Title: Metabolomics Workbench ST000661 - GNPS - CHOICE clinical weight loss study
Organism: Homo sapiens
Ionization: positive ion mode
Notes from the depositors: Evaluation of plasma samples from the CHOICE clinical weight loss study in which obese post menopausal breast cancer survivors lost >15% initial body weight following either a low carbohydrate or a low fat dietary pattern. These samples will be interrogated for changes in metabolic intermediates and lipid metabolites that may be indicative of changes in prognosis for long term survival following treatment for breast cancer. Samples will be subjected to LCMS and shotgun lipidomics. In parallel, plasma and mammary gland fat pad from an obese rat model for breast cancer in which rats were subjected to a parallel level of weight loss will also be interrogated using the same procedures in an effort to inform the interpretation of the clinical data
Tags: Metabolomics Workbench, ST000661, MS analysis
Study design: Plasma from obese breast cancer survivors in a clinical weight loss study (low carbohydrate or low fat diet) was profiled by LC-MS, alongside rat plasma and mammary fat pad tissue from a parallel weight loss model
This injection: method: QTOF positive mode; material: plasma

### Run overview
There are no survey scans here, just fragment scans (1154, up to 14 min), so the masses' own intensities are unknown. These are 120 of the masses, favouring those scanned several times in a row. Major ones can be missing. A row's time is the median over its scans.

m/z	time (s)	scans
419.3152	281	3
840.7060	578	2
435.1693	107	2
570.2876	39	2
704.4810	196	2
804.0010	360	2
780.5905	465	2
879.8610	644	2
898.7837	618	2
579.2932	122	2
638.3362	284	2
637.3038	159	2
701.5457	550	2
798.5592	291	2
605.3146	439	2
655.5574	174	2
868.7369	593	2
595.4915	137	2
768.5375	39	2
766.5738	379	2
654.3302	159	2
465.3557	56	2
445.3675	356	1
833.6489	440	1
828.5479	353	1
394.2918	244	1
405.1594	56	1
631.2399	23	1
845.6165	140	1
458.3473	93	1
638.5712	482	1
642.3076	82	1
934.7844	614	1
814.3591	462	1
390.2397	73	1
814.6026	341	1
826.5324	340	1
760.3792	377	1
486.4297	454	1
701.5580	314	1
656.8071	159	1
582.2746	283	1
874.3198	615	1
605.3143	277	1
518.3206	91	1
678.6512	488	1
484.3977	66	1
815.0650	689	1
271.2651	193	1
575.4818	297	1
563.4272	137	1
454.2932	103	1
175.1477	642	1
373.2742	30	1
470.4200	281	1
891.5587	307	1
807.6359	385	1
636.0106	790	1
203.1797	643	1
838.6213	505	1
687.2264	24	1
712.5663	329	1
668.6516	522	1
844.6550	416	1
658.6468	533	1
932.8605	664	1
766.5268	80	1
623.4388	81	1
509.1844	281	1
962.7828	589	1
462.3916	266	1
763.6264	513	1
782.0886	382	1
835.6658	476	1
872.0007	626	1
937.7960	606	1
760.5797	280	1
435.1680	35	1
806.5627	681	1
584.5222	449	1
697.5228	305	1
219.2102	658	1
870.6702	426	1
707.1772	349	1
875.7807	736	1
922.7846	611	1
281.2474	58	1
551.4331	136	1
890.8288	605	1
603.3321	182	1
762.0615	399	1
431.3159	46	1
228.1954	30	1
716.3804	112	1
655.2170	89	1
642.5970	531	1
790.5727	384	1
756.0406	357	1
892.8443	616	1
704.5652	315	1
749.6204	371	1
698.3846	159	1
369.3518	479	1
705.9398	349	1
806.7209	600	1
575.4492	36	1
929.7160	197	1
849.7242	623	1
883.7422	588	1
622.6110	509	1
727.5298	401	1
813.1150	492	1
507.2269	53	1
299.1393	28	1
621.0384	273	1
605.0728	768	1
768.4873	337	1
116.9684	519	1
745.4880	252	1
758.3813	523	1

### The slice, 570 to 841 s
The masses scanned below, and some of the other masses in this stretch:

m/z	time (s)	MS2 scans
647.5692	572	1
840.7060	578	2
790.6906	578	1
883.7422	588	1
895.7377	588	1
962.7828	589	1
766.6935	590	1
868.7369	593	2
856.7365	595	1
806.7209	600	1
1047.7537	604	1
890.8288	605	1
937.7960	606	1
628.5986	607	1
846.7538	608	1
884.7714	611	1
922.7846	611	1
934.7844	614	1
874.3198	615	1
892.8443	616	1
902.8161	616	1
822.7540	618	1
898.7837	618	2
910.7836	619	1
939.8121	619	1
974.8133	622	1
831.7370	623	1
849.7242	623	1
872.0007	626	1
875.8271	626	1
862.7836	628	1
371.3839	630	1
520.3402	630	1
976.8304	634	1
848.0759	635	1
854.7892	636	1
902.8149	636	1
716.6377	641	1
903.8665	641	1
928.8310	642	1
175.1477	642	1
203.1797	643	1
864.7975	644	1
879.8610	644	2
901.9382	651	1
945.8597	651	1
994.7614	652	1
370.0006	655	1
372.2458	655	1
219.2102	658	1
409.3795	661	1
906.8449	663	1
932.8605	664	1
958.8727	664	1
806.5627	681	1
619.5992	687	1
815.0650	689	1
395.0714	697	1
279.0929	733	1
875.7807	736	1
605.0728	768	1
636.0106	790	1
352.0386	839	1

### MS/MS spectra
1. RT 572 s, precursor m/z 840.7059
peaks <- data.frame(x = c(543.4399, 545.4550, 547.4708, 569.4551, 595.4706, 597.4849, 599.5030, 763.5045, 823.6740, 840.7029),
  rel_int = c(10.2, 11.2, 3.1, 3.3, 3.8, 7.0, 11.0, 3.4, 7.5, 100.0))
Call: Level 4: C53H94NO6+.
Annotated peaks: m/z 840.7029 C53H94NO6+ (precursor); m/z 599.5030 C39H67O4+; m/z 595.4706 C39H63O4+; m/z 569.4551 C37H61O4+; m/z 547.4708 C35H63O4+; m/z 545.4550 C35H61O4+; m/z 543.4399 C35H59O4+

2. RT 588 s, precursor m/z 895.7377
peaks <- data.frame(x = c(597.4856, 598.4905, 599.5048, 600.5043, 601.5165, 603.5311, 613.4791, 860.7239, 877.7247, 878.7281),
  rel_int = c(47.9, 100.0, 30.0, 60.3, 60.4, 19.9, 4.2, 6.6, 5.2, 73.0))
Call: Tentative composition C57H99O7+. This ion alone may not settle the call.

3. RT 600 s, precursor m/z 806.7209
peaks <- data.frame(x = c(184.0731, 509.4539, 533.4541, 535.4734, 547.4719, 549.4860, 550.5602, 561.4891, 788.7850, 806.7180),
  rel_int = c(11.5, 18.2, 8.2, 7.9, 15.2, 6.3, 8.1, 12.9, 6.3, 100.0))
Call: The ion is best explained as C50H96NO6+.
Annotated peaks: m/z 806.7180 C50H96NO6+ (precursor); m/z 561.4891 C36H65O4+; m/z 550.5602 C36H72NO2+; m/z 549.4860 C35H65O4+; m/z 547.4719 C35H63O4+; m/z 535.4734 C34H63O4+

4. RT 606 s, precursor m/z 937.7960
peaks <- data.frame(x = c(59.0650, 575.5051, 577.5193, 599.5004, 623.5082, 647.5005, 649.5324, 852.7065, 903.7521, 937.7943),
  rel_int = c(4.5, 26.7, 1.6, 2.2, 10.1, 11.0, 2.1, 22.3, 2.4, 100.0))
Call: The ion is C59H105N2O6+. This ion alone may not settle the call. (p = 0.96).
Annotated peaks: m/z 937.7943 C59H105N2O6+ (precursor); m/z 903.7521 C58H99N2O5+; m/z 852.7065 C54H94NO6+ (loss of C5H11N); m/z 649.5324 C42H69N2O3+; m/z 647.5005 C38H67N2O6+; m/z 623.5082 C41H67O4+; m/z 599.5004 C34H67N2O6+; m/z 575.5051 C37H67O4+

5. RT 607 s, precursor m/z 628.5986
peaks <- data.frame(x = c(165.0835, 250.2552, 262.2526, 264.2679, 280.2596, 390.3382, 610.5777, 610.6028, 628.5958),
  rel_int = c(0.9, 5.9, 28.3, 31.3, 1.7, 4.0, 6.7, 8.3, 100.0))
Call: ceramide; Cer 42:3;O2; C42H79NO3; [M+H-H2O]+. Only the total of carbons and double bonds is known.
Annotated peaks: m/z 390.3382 C25H44NO2+; m/z 264.2679 C18H34N+; m/z 262.2526 C18H32N+; m/z 250.2552 C17H32N+

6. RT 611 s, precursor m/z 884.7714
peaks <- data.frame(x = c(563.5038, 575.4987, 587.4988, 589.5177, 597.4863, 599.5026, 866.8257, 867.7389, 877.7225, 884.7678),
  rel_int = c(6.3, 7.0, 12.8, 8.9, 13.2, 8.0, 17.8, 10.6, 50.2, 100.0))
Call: The ion is C56H102NO6+. This scan alone may not settle the call.

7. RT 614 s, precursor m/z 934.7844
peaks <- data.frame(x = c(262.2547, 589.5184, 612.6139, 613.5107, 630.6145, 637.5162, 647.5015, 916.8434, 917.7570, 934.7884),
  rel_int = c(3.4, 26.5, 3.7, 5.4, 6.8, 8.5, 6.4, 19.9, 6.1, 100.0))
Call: The ion is C60H104NO6+. (p = 0.99). Class: Glycerolipids.
Annotated peaks: m/z 934.7884 C60H104NO6+ (precursor); m/z 917.7570 C60H101O6+ (loss of NH3); m/z 647.5015 C43H67O4+; m/z 630.6145 C46H78+•; m/z 613.5107 C39H67NO4+•; m/z 589.5184 C38H69O4+; m/z 262.2547 C18H32N+

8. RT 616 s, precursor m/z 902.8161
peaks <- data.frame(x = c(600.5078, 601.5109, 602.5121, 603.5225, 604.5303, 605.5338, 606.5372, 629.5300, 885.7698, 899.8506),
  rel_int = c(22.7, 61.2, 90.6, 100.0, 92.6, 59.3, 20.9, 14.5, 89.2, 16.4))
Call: Tentative composition C57H108NO6+. The call may need more than this one scan. (p = 0.69).
Annotated peaks: m/z 604.5303 C38H70NO4+; m/z 603.5225 C38H69NO4+•; m/z 602.5121 C38H68NO4+; m/z 601.5109 C38H67NO4+•

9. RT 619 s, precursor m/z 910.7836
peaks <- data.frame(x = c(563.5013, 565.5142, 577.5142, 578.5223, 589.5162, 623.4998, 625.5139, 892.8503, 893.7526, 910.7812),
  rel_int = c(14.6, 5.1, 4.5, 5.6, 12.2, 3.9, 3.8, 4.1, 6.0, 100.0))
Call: Formula only (level 4): ion C58H104NO6+; adduct uncertain.
Annotated peaks: m/z 910.7812 C58H104NO6+ (precursor); m/z 563.5013 C36H67O4+

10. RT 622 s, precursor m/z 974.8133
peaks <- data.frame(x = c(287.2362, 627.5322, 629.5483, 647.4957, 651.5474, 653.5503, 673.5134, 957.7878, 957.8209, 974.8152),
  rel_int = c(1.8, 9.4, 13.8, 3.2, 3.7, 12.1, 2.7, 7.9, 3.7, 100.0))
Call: The ion is C63H108NO6+. (p = 0.99). Class: Glycerolipids.
Annotated peaks: m/z 974.8152 C63H108NO6+ (precursor); m/z 957.8209 C63H107NO5+•; m/z 957.7878 C63H105O6+ (loss of NH3); m/z 653.5503 C43H73O4+; m/z 651.5474 C39H73NO6+•; m/z 647.4957 C42H65NO4+•; m/z 629.5483 C41H73O4+; m/z 287.2362 C20H31O+

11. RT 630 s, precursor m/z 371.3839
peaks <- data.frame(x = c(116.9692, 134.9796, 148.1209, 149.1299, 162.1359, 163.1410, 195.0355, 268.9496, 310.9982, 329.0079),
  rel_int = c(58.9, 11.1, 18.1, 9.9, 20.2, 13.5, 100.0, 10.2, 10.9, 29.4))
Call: Unknown.

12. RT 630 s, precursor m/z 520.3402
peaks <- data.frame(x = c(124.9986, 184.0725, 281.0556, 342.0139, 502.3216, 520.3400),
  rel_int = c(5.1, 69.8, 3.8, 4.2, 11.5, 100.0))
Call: The ion is C26H51NO7P+. (p = 1.00) Class: Glycerophospholipids.

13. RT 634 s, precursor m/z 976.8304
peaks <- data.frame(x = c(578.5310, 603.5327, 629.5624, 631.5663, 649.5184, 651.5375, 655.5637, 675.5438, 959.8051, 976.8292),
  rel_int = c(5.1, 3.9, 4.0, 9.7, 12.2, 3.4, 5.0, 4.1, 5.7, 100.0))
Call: The ion is C63H110NO6+. (p = 1.00). Class: Glycerolipids.
Annotated peaks: m/z 976.8292 C63H110NO6+ (precursor); m/z 959.8051 C63H107O6+ (loss of NH3); m/z 675.5438 C41H73NO6+•; m/z 655.5637 C43H75O4+; m/z 651.5375 C43H71O4+; m/z 649.5184 C43H69O4+; m/z 631.5663 C41H75O4+; m/z 603.5327 C39H71O4+; m/z 578.5310 C40H68NO+

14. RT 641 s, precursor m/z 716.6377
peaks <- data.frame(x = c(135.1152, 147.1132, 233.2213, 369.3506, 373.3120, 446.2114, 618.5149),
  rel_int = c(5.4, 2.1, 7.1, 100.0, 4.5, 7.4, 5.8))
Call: A weak lead: CE 22:5, C49H78O2, [M+NH4]+. This scan alone may not settle the call. (p = 0.55).
Annotated peaks: m/z 373.3120 C25H41O2+; m/z 369.3506 C27H45+

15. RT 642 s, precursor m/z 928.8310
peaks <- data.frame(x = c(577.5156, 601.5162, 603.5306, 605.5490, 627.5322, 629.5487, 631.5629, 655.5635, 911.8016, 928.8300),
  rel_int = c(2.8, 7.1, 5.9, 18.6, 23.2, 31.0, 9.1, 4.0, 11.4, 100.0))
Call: The ion is C59H110NO6+. This scan alone may not settle the call.

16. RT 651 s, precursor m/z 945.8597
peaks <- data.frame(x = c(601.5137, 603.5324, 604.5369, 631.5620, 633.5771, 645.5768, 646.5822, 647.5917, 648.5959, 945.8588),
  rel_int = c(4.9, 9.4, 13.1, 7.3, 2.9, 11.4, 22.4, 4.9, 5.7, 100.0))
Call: The ion is C59H113N2O6+. This ion alone may not settle the call. (p = 0.96).
Annotated peaks: m/z 945.8588 C59H113N2O6+ (precursor); m/z 648.5959 C41H78NO4+; m/z 647.5917 C37H79N2O6+; m/z 646.5822 C41H76NO4+; m/z 645.5768 C37H77N2O6+; m/z 633.5771 C36H77N2O6+; m/z 631.5620 C36H75N2O6+; m/z 601.5137 C34H69N2O6+

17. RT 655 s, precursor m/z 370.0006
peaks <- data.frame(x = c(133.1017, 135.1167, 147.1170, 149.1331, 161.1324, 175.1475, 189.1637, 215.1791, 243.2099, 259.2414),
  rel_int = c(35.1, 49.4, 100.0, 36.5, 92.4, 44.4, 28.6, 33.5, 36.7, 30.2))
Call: By mass alone: 161.1324 C12H17+, 149.1331 C11H17+, 147.1170 C11H15+, 135.1167 C10H15+, 133.1017 C10H13+.

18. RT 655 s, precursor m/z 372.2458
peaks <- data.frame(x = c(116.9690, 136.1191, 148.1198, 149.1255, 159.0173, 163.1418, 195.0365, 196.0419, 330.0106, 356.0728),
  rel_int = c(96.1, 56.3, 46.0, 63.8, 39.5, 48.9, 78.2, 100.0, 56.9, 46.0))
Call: No annotation.

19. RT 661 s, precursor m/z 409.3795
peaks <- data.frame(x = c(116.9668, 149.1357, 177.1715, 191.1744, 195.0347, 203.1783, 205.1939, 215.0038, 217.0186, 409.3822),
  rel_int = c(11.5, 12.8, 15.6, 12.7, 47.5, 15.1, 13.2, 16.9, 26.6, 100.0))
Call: Tentative composition C30H49+. This scan alone may not settle the call.

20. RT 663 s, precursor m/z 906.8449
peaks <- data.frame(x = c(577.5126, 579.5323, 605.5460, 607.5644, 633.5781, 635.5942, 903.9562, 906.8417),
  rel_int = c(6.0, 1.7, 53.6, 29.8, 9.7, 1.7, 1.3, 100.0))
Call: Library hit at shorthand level: TG 54:1 | C57H108O6 | [M+NH4]+. Only the total of carbons and double bonds is known. (triacylglycerol).
Annotated peaks: m/z 906.8417 C57H112NO6+ (precursor); m/z 607.5644 C39H75O4+

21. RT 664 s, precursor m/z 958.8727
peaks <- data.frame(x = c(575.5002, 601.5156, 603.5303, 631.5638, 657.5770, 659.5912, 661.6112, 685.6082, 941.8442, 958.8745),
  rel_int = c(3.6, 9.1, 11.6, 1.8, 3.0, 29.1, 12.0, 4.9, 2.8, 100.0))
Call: Lipid TG 58:3 (C61H112O6, [M+NH4]+), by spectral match. Only the total of carbons and double bonds is known. (triacylglycerol).
Annotated peaks: m/z 958.8745 C61H116NO6+ (precursor); m/z 661.6112 C43H81O4+; m/z 631.5638 C41H75O4+

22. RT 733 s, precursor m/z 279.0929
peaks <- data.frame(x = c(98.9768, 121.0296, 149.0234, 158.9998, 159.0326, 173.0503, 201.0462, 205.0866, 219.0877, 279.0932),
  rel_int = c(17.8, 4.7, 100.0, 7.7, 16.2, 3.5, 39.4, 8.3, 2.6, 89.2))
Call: The ion is C18H16OP+. Much of the strong signal is not assigned to this ion.

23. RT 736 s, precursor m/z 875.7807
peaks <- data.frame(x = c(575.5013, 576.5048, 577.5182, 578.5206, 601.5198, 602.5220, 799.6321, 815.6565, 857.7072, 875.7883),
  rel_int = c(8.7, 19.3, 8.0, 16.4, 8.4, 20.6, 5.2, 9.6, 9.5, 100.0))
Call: Tentative composition C54H103N2O6+. This ion alone may not settle the call.

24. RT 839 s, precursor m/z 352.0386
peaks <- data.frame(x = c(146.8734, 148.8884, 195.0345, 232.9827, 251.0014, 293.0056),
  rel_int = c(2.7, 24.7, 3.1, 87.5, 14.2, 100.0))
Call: Candidate ion formulas, none certain: C16H15ClNO4S+ 0.08.

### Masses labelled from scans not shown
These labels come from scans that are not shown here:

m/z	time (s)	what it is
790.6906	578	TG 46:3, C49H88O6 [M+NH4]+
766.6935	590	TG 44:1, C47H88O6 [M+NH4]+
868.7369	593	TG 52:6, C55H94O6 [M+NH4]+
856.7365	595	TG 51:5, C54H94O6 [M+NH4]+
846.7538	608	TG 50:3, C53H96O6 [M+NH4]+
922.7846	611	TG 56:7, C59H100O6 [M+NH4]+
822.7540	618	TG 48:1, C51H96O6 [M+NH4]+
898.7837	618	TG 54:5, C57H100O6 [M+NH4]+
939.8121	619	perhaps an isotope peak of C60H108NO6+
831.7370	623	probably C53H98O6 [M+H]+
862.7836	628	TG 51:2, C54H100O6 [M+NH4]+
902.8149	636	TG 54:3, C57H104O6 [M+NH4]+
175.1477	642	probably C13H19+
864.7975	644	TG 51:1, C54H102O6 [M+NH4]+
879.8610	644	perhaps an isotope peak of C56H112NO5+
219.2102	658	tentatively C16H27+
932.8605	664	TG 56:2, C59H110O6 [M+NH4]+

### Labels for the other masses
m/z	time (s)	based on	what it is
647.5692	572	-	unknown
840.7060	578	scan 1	C53H94NO6+
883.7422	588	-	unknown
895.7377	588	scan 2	tentatively C57H99O7+
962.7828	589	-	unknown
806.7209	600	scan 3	C50H96NO6+
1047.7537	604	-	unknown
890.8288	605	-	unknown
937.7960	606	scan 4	probably C59H105N2O6+
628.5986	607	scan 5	Cer 42:3;O2, C42H79NO3 [M+H-H2O]+
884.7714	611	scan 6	probably C56H102NO6+
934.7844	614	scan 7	C60H104NO6+
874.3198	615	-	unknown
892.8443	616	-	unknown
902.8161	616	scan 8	tentatively C57H108NO6+
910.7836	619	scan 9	C58H104NO6+
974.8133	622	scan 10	C63H108NO6+
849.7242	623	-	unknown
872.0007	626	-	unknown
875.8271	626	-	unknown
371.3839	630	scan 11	unknown
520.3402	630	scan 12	C26H51NO7P+
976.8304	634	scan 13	C63H110NO6+
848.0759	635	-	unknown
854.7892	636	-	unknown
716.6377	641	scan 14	tentatively CE 22:5, C49H78O2 [M+NH4]+
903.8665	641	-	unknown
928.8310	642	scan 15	probably C59H110NO6+
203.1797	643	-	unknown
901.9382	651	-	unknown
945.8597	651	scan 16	probably C59H113N2O6+
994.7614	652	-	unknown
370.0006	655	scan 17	unknown
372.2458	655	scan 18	unknown
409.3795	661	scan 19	tentatively C30H49+
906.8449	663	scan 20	putatively TG 54:1, C57H108O6 [M+NH4]+
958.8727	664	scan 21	putatively TG 58:3, C61H112O6 [M+NH4]+
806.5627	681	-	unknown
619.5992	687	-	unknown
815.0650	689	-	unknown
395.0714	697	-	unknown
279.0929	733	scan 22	probably C18H16OP+ (the spectrum may be mixed)
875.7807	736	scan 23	tentatively C54H103N2O6+
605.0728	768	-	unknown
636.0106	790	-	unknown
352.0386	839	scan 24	unknown